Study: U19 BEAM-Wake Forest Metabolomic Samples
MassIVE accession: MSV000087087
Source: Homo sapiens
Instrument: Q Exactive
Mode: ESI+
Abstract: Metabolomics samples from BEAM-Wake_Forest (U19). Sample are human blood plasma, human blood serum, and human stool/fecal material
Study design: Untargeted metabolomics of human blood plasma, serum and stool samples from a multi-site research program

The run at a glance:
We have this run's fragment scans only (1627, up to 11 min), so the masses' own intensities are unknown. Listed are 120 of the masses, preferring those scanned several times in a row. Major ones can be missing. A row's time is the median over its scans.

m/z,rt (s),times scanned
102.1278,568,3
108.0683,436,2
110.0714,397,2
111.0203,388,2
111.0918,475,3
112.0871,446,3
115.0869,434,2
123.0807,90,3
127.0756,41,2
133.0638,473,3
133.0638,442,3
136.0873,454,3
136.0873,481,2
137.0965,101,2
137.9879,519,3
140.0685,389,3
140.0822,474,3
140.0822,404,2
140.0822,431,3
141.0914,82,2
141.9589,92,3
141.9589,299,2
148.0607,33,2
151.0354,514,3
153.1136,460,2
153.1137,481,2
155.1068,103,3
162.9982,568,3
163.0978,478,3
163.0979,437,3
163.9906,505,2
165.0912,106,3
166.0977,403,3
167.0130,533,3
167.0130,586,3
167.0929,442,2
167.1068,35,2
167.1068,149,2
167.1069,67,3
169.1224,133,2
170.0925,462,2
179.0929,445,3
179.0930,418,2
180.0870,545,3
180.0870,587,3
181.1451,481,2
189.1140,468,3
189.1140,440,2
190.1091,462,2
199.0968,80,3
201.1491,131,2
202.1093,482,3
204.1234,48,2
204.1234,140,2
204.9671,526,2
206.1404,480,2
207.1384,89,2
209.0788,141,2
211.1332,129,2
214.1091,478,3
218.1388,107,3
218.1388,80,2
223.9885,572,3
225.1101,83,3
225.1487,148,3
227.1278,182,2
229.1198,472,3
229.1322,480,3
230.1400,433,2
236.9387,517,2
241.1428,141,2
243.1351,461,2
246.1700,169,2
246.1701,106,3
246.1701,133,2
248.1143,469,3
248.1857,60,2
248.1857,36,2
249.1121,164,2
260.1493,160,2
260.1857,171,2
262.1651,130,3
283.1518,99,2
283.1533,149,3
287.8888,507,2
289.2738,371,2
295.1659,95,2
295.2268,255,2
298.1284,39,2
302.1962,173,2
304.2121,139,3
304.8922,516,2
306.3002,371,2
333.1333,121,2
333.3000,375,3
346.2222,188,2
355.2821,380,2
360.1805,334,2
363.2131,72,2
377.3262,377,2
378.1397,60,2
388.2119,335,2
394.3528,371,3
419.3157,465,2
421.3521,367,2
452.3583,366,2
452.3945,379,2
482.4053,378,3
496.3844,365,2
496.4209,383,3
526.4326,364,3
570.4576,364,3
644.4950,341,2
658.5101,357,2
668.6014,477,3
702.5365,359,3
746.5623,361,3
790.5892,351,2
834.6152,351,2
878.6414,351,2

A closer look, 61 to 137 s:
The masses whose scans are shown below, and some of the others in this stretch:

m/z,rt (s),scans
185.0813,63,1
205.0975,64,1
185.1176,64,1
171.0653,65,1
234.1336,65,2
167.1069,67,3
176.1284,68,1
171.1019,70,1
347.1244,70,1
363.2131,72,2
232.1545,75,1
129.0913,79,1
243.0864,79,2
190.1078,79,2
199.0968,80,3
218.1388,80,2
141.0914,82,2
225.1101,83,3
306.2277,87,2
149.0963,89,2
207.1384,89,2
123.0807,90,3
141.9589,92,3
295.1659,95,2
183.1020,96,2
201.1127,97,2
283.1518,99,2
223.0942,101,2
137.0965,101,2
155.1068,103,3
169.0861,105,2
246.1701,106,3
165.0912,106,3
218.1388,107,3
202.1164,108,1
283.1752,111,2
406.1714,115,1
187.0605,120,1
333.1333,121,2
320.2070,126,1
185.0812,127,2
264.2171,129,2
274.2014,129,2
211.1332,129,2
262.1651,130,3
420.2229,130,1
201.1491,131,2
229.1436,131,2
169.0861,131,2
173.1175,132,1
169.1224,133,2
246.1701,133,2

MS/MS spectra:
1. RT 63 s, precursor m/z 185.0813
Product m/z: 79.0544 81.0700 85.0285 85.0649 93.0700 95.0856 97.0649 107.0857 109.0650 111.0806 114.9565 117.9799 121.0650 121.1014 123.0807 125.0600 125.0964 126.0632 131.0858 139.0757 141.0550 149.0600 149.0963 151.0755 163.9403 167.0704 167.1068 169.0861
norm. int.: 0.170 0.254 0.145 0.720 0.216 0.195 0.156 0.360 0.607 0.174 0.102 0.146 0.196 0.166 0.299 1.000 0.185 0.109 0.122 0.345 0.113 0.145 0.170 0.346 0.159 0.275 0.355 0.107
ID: Ion formula C9H13O4+; adduct and structure open. (p = 1.00).
Peak formulas, by exact mass:
  m/z 167.0704 C9H11O3+ (loss of H2O)
  m/z 149.0600 C9H9O2+ (loss of 2 H2O)
  m/z 141.0550 C7H9O3+ (loss of C2H4O)
  m/z 139.0757 C8H11O2+ (loss of CH2O2)
  m/z 125.0600 C7H9O2+ (loss of C2H4O2)
  m/z 123.0807 C8H11O+ (loss of CH2O3)
  m/z 121.0650 C8H9O+ (loss of CH2O2 + H2O)
  m/z 111.0806 C7H11O+ (loss of C2H2O3)
  m/z 109.0650 C7H9O+ (loss of C2H4O3)
  m/z 107.0857 C8H11+ (loss of CH2O4)
  m/z 97.0649 C6H9O+ (loss of C3H4O3)
  m/z 95.0856 C7H11+ (loss of C2H2O4)
  m/z 93.0700 C7H9+ (loss of C2H4O4)
  m/z 85.0649 C5H9O+ (loss of C4H4O3)
  m/z 85.0285 C4H5O2+ (loss of C5H8O2)
  m/z 81.0700 C6H9+ (loss of C3H4O4)
  m/z 79.0544 C6H7+ (loss of C3H6O4)

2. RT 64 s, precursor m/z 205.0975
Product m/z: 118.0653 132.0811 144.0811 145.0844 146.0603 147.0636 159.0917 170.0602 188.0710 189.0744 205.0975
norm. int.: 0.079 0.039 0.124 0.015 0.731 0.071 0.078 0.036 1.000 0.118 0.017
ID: [M+H]+, C11H12N2O2, c1[nH]c2ccccc2c1CC(N)C(=O)O, Tryptophan [level 2] The isomer O=C(O)CNCc1c[nH]c2ccccc12 fits about as well. Class: Organoheterocyclic compounds / Indoles and derivatives.
Peak formulas, by exact mass:
  m/z 205.0975 C11H13N2O2+ (precursor)
  m/z 188.0710 C11H10NO2+ (loss of NH3)
  m/z 170.0602 C11H8NO+ (loss of H2O + NH3)
  m/z 159.0917 C10H11N2+ (loss of CH2O2)
  m/z 146.0603 C9H8NO+ (loss of C2H5NO)
  m/z 144.0811 C10H10N+ (loss of CH3NO2)
  m/z 132.0811 C9H10N+ (loss of C2H3NO2)
  m/z 118.0653 C8H8N+ (loss of C3H5NO2)

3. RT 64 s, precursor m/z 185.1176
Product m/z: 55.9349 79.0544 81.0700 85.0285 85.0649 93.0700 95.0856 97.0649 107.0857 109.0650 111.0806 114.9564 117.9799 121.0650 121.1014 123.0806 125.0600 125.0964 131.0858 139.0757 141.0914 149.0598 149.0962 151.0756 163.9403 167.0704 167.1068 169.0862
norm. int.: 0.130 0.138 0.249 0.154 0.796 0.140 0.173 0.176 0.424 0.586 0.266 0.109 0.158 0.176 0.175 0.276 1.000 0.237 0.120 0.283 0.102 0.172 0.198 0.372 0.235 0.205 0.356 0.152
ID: Ion formula C10H17O3+; adduct and structure open. (p = 0.94).
Peak formulas, by exact mass:
  m/z 169.0862 C9H13O3+ (loss of CH4)
  m/z 167.1068 C10H15O2+ (loss of H2O)
  m/z 151.0756 C9H11O2+
  m/z 149.0962 C10H13O+ (loss of 2 H2O)
  m/z 141.0914 C8H13O2+ (loss of C2H4O)
  m/z 139.0757 C8H11O2+ (loss of C2H6O)
  m/z 131.0858 C10H11+ (loss of 3 H2O)
  m/z 125.0964 C8H13O+ (loss of C2H4O2)
  m/z 125.0600 C7H9O2+ (loss of C3H8O)
  m/z 123.0806 C8H11O+ (loss of C2H6O2)
  m/z 121.1014 C9H13+ (loss of CH2O2 + H2O)
  m/z 121.0650 C8H9O+
  m/z 111.0806 C7H11O+ (loss of C3H6O2)
  m/z 109.0650 C7H9O+ (loss of C3H8O2)
  m/z 107.0857 C8H11+ (loss of C2H6O3)
  m/z 97.0649 C6H9O+ (loss of C4H8O2)
  m/z 95.0856 C7H11+ (loss of C3H6O3)
  m/z 93.0700 C7H9+ (loss of C3H8O3)
  m/z 85.0649 C5H9O+ (loss of C5H8O2)
  m/z 85.0285 C4H5O2+ (loss of C6H12O)
  m/z 81.0700 C6H9+ (loss of C4H8O3)
  m/z 79.0544 C6H7+ (loss of C4H10O3)

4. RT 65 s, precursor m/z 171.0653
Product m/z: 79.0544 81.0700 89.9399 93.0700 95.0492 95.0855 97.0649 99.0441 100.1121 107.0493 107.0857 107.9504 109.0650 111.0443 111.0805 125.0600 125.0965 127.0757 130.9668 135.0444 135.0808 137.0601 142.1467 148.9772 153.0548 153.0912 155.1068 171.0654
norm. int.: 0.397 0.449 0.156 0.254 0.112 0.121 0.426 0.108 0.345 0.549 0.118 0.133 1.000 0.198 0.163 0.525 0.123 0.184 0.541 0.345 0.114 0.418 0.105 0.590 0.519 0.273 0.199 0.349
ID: C8H11O4+; most likely C8H10O4 as [M+H]+. No structure assigned. (p = 0.91).
Peak formulas, by exact mass:
  m/z 171.0654 C8H11O4+ (precursor)
  m/z 153.0548 C8H9O3+ (loss of H2O)
  m/z 135.0444 C8H7O2+ (loss of 2 H2O)
  m/z 127.0757 C7H11O2+ (loss of CO2)
  m/z 125.0600 C7H9O2+ (loss of CH2O2)
  m/z 111.0443 C6H7O2+ (loss of C2H4O2)
  m/z 109.0650 C7H9O+ (loss of CH2O3)
  m/z 107.0493 C7H7O+ (loss of CH2O2 + H2O)
  m/z 99.0441 C5H7O2+ (loss of C3H4O2)
  m/z 97.0649 C6H9O+ (loss of C2H2O3)
  m/z 95.0492 C6H7O+ (loss of C2H4O3)
  m/z 93.0700 C7H9+ (loss of CH2O4)
  m/z 81.0700 C6H9+ (loss of C2H2O4)
  m/z 79.0544 C6H7+ (loss of C2H4O4)
Candidates for C8H10O4 [M+H]+, with the chance of each:
  3,4-dihydroxyphenylglycol, OCC(O)c1ccc(O)c(O)c1: 10%
  1,6-Dihydroxy-4-methylcyclohexa-2,4-diene-1-carboxylic acid, CC1=CC(O)C(O)(C(=O)O)C=C1: 5%
  1,6-dihydroxy-5-methylcyclohexa-2,4-dienecarboxylic acid, CC1=CC=CC(O)(C(=O)O)C1O: 3%
  none of these: 82%

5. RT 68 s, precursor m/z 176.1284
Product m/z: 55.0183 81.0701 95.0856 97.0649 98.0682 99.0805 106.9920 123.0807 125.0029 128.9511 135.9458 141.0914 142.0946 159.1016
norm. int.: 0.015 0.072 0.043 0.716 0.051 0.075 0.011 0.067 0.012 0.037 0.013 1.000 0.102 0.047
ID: C8H18NO3+; most likely C8H14O3 as [M+NH4]+. No structure assigned. (p = 0.97).
Peak formulas, by exact mass:
  m/z 159.1016 C8H15O3+ (loss of NH3)
  m/z 141.0914 C8H13O2+ (loss of H2O + NH3)
  m/z 123.0807 C8H11O+ (loss of 2 H2O + NH3)
  m/z 99.0805 C6H11O+ (loss of C2H7NO2)
  m/z 97.0649 C6H9O+
  m/z 95.0856 C7H11+
  m/z 81.0701 C6H9+
Candidates for C8H14O3 [M+NH4]+, with the chance of each:
  5-ethyl-5-[(1R)-1-hydroxyethyl]oxolan-2-one, CCC1(C(C)O)CCC(=O)O1: 5%
  4-ethyl-5-oxohexanoic acid, CCC(CCC(=O)O)C(C)=O: 5%
  6-(1-hydroxyethyl)-5-methyloxan-2-one, CC(O)C1OC(=O)CCC1C: 4%
  none of these: 86%

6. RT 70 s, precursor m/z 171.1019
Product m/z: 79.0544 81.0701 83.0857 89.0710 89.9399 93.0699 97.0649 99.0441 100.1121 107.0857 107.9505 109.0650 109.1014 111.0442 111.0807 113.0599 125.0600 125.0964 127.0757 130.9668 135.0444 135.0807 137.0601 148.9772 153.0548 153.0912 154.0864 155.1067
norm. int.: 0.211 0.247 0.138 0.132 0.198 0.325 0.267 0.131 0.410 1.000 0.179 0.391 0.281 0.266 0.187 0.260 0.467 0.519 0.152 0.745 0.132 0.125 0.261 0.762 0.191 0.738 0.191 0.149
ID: C9H15O3+; most likely C9H14O3 as [M+H]+. No structure assigned. (p = 0.94).
Peak formulas, by exact mass:
  m/z 153.0912 C9H13O2+ (loss of H2O)
  m/z 137.0601 C8H9O2+
  m/z 135.0807 C9H11O+ (loss of 2 H2O)
  m/z 127.0757 C7H11O2+ (loss of C2H4O)
  m/z 125.0964 C8H13O+ (loss of CH2O2)
  m/z 125.0600 C7H9O2+ (loss of C2H6O)
  m/z 113.0599 C6H9O2+ (loss of C3H6O)
  m/z 111.0807 C7H11O+ (loss of C2H4O2)
  m/z 111.0442 C6H7O2+ (loss of C3H8O)
  m/z 109.1014 C8H13+ (loss of CH2O3)
  m/z 109.0650 C7H9O+ (loss of C2H6O2)
  m/z 107.0857 C8H11+ (loss of CH2O2 + H2O)
  m/z 99.0441 C5H7O2+ (loss of C4H8O)
  m/z 97.0649 C6H9O+ (loss of C3H6O2)
  m/z 93.0699 C7H9+ (loss of C2H6O3)
  m/z 83.0857 C6H11+ (loss of C3H4O3)
  m/z 81.0701 C6H9+ (loss of C3H6O3)
  m/z 79.0544 C6H7+ (loss of C3H8O3)
Candidates for C9H14O3 [M+H]+, with the chance of each:
  4-hydroxybut-2-enyl 2-methylbut-2-enoate, CC=C(C)C(=O)OCC=CCO: 10%
  3-Hexenyl pyruvate, CCC=CCCOC(=O)C(C)=O: 3%
  none of these: 87%

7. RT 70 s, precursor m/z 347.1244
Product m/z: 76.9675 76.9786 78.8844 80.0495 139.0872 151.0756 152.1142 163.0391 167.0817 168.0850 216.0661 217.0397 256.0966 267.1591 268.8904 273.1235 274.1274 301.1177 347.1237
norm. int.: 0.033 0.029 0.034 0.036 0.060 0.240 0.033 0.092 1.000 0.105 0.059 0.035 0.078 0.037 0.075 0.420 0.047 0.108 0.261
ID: C17H19N2O6+; most likely C17H18N2O6 as [M+H]+. No structure assigned. (p = 0.94).
Peak formulas, by exact mass:
  m/z 347.1237 C17H19N2O6+ (precursor)
  m/z 301.1177 C16H17N2O4+ (loss of CH2O2)
  m/z 273.1235 C15H17N2O3+ (loss of C2H2O3)
  m/z 256.0966 C15H14NO3+ (loss of C2H5NO3)
  m/z 216.0661 C12H10NO3+ (loss of C5H9NO3)
  m/z 167.0817 C8H11N2O2+ (loss of C9H8O4)
  m/z 163.0391 C9H7O3+ (loss of C8H12N2O3)
  m/z 151.0756 C9H11O2+ (loss of C8H8N2O4)
  m/z 139.0872 C7H11N2O+

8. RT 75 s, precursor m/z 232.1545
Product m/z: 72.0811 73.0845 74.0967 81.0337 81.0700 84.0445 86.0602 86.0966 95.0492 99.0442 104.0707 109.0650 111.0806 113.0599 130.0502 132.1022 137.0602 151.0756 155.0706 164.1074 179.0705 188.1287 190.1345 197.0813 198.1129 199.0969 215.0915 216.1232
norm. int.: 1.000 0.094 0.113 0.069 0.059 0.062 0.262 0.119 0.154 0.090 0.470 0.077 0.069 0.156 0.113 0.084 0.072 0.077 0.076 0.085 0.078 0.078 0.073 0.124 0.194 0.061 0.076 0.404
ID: Ion formula C11H22NO4+; adduct and structure open. (p = 0.99).
Peak formulas, by exact mass:
  m/z 216.1232 C10H18NO4+ (loss of CH4)
  m/z 198.1129 C10H16NO3+
  m/z 188.1287 C9H18NO3+ (loss of C2H4O)
  m/z 164.1074 C10H14NO+
  m/z 155.0706 C8H11O3+
  m/z 151.0756 C9H11O2+
  m/z 137.0602 C8H9O2+
  m/z 132.1022 C6H14NO2+ (loss of C5H8O2)
  m/z 130.0502 C5H8NO3+ (loss of C6H14O)
  m/z 113.0599 C6H9O2+ (loss of C5H13NO2)
  m/z 111.0806 C7H11O+ (loss of C4H11NO3)
  m/z 109.0650 C7H9O+
  m/z 104.0707 C4H10NO2+ (loss of C7H12O2)
  m/z 99.0442 C5H7O2+ (loss of C6H15NO2)
  m/z 95.0492 C6H7O+
  m/z 86.0966 C5H12N+ (loss of C6H10O4)
  m/z 86.0602 C4H8NO+ (loss of C7H14O3)
  m/z 84.0445 C4H6NO+ (loss of C7H16O3)
  m/z 81.0700 C6H9+ (loss of C5H13NO4)
  m/z 81.0337 C5H5O+
  m/z 74.0967 C4H12N+ (loss of C7H10O4)
  m/z 72.0811 C4H10N+ (loss of C7H12O4)

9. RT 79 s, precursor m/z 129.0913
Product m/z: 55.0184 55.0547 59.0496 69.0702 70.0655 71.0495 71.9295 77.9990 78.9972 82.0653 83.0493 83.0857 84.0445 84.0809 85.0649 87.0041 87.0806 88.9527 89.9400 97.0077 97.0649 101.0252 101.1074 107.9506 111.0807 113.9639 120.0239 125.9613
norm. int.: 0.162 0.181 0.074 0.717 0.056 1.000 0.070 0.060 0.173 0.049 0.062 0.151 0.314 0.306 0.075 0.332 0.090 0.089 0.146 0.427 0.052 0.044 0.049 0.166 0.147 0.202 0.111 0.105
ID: Neutral losses: H2O to 111.0807, CH2O2 to 83.0857, C2H4O2 to 69.0702. Low-mass fragments fit 111.0807 C7H11O+, 97.0649 C6H9O+, 87.0806 C5H11O+, 85.0649 C5H9O+, 84.0809 C5H10N+, 84.0445 C4H6NO+, 83.0857 C6H11+, 83.0493 C5H7O+, 71.0495 C4H7O+, 70.0655 C4H8N+, 69.0702 C5H9+, 59.0496 C3H7O+, 55.0547 C4H7+, 55.0184 C3H3O+.

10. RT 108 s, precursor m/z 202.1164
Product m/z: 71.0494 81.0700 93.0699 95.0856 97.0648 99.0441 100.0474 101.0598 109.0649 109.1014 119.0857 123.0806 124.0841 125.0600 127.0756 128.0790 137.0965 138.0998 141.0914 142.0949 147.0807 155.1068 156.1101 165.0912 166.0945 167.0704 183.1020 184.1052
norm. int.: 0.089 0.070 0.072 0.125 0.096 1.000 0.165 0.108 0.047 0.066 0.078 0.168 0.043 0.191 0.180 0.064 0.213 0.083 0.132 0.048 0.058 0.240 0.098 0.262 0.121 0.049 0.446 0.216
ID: C10H17O4+; most likely C10H16O4 as [M+H]+. No structure assigned. What was isolated is the M+1 isotope of that ion. (p = 0.82)

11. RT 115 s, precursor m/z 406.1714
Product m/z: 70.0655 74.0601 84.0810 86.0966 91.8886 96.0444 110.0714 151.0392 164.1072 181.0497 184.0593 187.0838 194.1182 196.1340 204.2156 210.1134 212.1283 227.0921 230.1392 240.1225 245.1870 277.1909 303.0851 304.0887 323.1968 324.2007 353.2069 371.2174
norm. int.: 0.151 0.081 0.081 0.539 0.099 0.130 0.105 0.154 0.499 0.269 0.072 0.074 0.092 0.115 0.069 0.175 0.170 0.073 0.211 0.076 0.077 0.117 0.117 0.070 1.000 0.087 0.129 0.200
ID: Neutral losses: C6H8O6 to 230.1392. Low-mass fragments fit 164.1072 C10H14NO+, 110.0714 C5H8N3+, 96.0444 C5H6NO+, 86.0966 C5H12N+, 84.0810 C5H10N+, 74.0601 C3H8NO+, 70.0655 C4H8N+.

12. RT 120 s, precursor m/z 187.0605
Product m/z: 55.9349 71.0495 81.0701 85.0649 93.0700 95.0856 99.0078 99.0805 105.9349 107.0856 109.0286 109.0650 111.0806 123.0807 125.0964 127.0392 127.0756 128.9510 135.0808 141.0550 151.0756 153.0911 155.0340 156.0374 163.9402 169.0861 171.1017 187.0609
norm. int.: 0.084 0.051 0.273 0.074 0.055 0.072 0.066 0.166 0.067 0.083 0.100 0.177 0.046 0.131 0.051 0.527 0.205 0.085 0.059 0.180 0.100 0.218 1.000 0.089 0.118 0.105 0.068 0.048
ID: C8H11O5+; most likely C8H10O5 as [M+H]+. No structure assigned. (p = 0.78).
Peak formulas, by exact mass:
  m/z 187.0609 C8H11O5+ (precursor)
  m/z 155.0340 C7H7O4+ (loss of CH4O)
  m/z 141.0550 C7H9O3+ (loss of CH2O2)
  m/z 127.0392 C6H7O3+ (loss of C2H4O2)
  m/z 109.0650 C7H9O+ (loss of CH2O4)
  m/z 109.0286 C6H5O2+ (loss of C2H6O3)
  m/z 99.0805 C6H11O+ (loss of C2O4)
  m/z 99.0078 C4H3O3+ (loss of C4H8O2)
  m/z 85.0649 C5H9O+ (loss of C3H2O4)
  m/z 81.0701 C6H9+ (loss of C2H2O5)
  m/z 71.0495 C4H7O+ (loss of C4H4O4)
Candidates for C8H10O5 [M+H]+, with the chance of each:
  methyl 2-(3-methoxy-5-oxo-2H-furan-2-yl)acetate, COC(=O)CC1OC(=O)C=C1OC: 33%
  methyl 2-(4-hydroxy-3-methyl-5-oxo-2H-furan-2-yl)acetate, COC(=O)CC1OC(=O)C(O)=C1C: 4%
  methyl 3-(2,5-dioxooxolan-3-yl)propanoate, COC(=O)CCC1CC(=O)OC1=O: 3%
  none of these: 60%

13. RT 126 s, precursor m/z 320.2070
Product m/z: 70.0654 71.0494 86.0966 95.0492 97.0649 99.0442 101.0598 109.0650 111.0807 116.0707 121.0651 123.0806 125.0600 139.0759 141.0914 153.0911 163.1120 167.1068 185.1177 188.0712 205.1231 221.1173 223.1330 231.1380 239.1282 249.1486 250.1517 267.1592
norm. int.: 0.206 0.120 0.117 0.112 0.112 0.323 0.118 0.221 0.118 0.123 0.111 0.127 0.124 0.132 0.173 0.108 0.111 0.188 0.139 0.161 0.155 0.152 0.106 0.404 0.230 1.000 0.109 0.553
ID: Ion formula C15H30NO6+; adduct and structure open. (p = 0.94).
Peak formulas, by exact mass:
  m/z 267.1592 C15H23O4+ (loss of 2 H2O + NH3)
  m/z 249.1486 C15H21O3+
  m/z 239.1282 C13H19O4+
  m/z 231.1380 C15H19O2+
  m/z 223.1330 C13H19O3+
  m/z 221.1173 C13H17O3+
  m/z 205.1231 C13H17O2+
  m/z 185.1177 C10H17O3+ (loss of C5H13NO3)
  m/z 167.1068 C10H15O2+
  m/z 163.1120 C11H15O+
  m/z 153.0911 C9H13O2+
  m/z 141.0914 C8H13O2+ (loss of C7H17NO4)
  m/z 139.0759 C8H11O2+
  m/z 125.0600 C7H9O2+
  m/z 123.0806 C8H11O+
  m/z 121.0651 C8H9O+
  m/z 111.0807 C7H11O+
  m/z 109.0650 C7H9O+
  m/z 101.0598 C5H9O2+
  m/z 99.0442 C5H7O2+
  m/z 97.0649 C6H9O+
  m/z 95.0492 C6H7O+
  m/z 71.0494 C4H7O+

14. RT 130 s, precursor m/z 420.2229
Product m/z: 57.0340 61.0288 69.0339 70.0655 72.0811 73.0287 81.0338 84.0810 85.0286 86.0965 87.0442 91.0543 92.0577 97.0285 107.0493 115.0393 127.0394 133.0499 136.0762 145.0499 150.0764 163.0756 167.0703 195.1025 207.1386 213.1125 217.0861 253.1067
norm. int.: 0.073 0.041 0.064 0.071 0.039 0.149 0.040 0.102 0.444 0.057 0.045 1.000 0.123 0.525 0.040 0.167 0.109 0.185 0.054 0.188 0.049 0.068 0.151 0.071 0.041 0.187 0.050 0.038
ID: C19H34NO9+; most likely C19H30O9 as [M+NH4]+. No structure assigned. (p = 0.91).
Peak formulas, by exact mass:
  m/z 217.0861 C13H13O3+
  m/z 213.1125 C11H17O4+
  m/z 207.1386 C13H19O2+
  m/z 195.1025 C11H15O3+
  m/z 167.0703 C9H11O3+
  m/z 163.0756 C10H11O2+
  m/z 150.0764 C5H12NO4+
  m/z 145.0499 C6H9O4+
  m/z 133.0499 C5H9O4+
  m/z 127.0394 C6H7O3+
  m/z 115.0393 C5H7O3+
  m/z 107.0493 C7H7O+
  m/z 97.0285 C5H5O2+
  m/z 91.0543 C7H7+
  m/z 87.0442 C4H7O2+
  m/z 85.0286 C4H5O2+
  m/z 73.0287 C3H5O2+
  m/z 69.0339 C4H5O+
  m/z 61.0288 C2H5O2+
  m/z 57.0340 C3H5O+

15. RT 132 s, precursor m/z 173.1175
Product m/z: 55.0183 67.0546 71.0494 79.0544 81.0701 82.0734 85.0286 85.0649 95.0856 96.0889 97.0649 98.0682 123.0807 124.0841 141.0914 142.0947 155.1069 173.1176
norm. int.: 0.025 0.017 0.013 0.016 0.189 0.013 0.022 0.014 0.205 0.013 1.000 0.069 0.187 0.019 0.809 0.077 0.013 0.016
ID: Ion formula C9H17O3+; adduct and structure open. (p = 1.00).
Peak formulas, by exact mass:
  m/z 173.1176 C9H17O3+ (precursor)
  m/z 141.0914 C8H13O2+ (loss of CH4O)
  m/z 123.0807 C8H11O+
  m/z 97.0649 C6H9O+ (loss of C3H8O2)
  m/z 95.0856 C7H11+ (loss of C2H6O3)
  m/z 81.0701 C6H9+ (loss of C3H8O3)

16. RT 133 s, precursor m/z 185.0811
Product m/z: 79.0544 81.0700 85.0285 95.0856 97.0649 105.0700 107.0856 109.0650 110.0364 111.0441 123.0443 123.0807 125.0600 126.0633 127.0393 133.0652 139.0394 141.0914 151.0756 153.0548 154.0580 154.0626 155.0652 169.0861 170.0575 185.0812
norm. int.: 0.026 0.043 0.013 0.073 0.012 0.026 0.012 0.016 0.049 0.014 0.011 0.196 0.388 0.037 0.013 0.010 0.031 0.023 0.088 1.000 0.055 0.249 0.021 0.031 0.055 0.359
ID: Ion formula C9H13O4+; adduct and structure open. Possibly formed in the source. (p = 1.00).
Peak formulas, by exact mass:
  m/z 185.0812 C9H13O4+ (precursor)
  m/z 154.0626 C8H10O3+•
  m/z 153.0548 C8H9O3+ (loss of CH4O)
  m/z 125.0600 C7H9O2+ (loss of C2H4O2)
  m/z 123.0807 C8H11O+ (loss of CH2O3)
  m/z 95.0856 C7H11+ (loss of C2H2O4)
  m/z 81.0700 C6H9+ (loss of C3H4O4)

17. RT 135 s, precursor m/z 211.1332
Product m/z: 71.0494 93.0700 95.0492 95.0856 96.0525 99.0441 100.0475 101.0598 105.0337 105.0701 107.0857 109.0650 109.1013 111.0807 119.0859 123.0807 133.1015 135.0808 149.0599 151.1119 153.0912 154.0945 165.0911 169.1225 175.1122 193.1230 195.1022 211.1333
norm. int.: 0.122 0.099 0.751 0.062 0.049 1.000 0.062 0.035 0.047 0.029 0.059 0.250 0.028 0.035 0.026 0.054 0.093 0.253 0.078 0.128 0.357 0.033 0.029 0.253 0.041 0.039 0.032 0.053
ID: Ion formula C12H19O3+; adduct and structure open. (p = 1.00).
Peak formulas, by exact mass:
  m/z 211.1333 C12H19O3+ (precursor)
  m/z 175.1122 C12H15O+ (loss of 2 H2O)
  m/z 169.1225 C10H17O2+ (loss of C2H2O)
  m/z 153.0912 C9H13O2+ (loss of C3H6O)
  m/z 151.1119 C10H15O+ (loss of C2H4O2)
  m/z 149.0599 C9H9O2+
  m/z 135.0808 C9H11O+ (loss of C3H8O2)
  m/z 133.1015 C10H13+ (loss of C2H6O3)
  m/z 123.0807 C8H11O+ (loss of C4H8O2)
  m/z 109.0650 C7H9O+ (loss of C5H10O2)
  m/z 107.0857 C8H11+ (loss of C4H8O3)
  m/z 105.0337 C7H5O+
  m/z 99.0441 C5H7O2+ (loss of C7H12O)
  m/z 95.0856 C7H11+ (loss of C5H8O3)
  m/z 95.0492 C6H7O+ (loss of C6H12O2)
  m/z 93.0700 C7H9+ (loss of C5H10O3)
  m/z 71.0494 C4H7O+ (loss of C8H12O2)

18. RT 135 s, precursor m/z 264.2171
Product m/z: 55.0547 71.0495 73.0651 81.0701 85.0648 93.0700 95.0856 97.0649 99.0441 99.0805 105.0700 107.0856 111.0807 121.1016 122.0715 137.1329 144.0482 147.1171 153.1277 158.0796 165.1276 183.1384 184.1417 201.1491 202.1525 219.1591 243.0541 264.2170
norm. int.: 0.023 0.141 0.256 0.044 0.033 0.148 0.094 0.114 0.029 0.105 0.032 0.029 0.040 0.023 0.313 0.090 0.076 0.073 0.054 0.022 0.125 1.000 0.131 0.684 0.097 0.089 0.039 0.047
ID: C13H30NO4+; most likely C13H26O4 as [M+NH4]+. No structure assigned. (p = 0.73).
Peak formulas, by exact mass:
  m/z 264.2170 C13H30NO4+ (precursor)
  m/z 219.1591 C11H23O4+ (loss of C2H7N)
  m/z 201.1491 C11H21O3+
  m/z 183.1384 C11H19O2+
  m/z 165.1276 C11H17O+
  m/z 153.1277 C10H17O+
  m/z 147.1171 C11H15+
  m/z 137.1329 C10H17+
  m/z 99.0805 C6H11O+
  m/z 97.0649 C6H9O+
  m/z 95.0856 C7H11+
  m/z 93.0700 C7H9+
  m/z 81.0701 C6H9+
  m/z 73.0651 C4H9O+ (loss of C9H21NO3)
  m/z 71.0495 C4H7O+

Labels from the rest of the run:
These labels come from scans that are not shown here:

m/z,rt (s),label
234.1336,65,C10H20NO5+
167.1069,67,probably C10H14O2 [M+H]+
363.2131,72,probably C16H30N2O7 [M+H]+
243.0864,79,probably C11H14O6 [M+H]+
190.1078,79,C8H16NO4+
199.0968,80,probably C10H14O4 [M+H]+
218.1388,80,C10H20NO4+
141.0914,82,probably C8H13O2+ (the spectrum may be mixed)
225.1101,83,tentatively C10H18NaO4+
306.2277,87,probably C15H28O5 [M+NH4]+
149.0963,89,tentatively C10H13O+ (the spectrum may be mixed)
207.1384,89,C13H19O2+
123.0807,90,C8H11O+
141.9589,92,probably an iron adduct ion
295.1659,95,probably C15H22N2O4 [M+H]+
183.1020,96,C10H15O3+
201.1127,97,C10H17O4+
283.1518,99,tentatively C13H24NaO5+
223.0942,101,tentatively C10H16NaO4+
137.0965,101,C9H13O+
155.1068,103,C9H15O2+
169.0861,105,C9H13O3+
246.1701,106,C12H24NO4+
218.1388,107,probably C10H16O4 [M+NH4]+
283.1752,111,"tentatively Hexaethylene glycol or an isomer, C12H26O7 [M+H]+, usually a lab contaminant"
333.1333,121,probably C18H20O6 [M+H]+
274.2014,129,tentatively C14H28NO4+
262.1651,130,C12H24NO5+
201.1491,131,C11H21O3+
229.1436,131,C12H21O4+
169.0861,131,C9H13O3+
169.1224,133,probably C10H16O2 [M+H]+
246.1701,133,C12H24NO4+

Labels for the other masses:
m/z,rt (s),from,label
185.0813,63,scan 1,C9H13O4+
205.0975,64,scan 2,"putatively Tryptophan or an isomer, C11H12N2O2 [M+H]+"
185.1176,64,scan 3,C10H17O3+
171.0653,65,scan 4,probably C8H10O4 [M+H]+
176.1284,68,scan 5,probably C8H14O3 [M+NH4]+
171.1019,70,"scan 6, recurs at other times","probably C9H14O3 [M+H]+ (perhaps background, or a peak's tail)"
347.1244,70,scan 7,probably C17H18N2O6 [M+H]+
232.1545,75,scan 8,C11H22NO4+
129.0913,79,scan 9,unknown
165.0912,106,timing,probably [M+H-2H2O]+ of the molecule that gives 218.1388 (C10H16O4)
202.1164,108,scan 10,perhaps an isotope peak of C10H17O4+
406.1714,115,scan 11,unknown
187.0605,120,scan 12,probably C8H10O5 [M+H]+
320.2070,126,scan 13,C15H30NO6+
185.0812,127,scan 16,C9H13O4+
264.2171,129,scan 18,probably C13H26O4 [M+NH4]+
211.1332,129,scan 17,C12H19O3+
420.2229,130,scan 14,probably C19H30O9 [M+NH4]+
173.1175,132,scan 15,C9H17O3+

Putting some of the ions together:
- At 107 s, 2 masses probably come from one molecule, C10H16O4: 218.1388 [M+NH4]+ and 165.0912 [M+H-2H2O]+.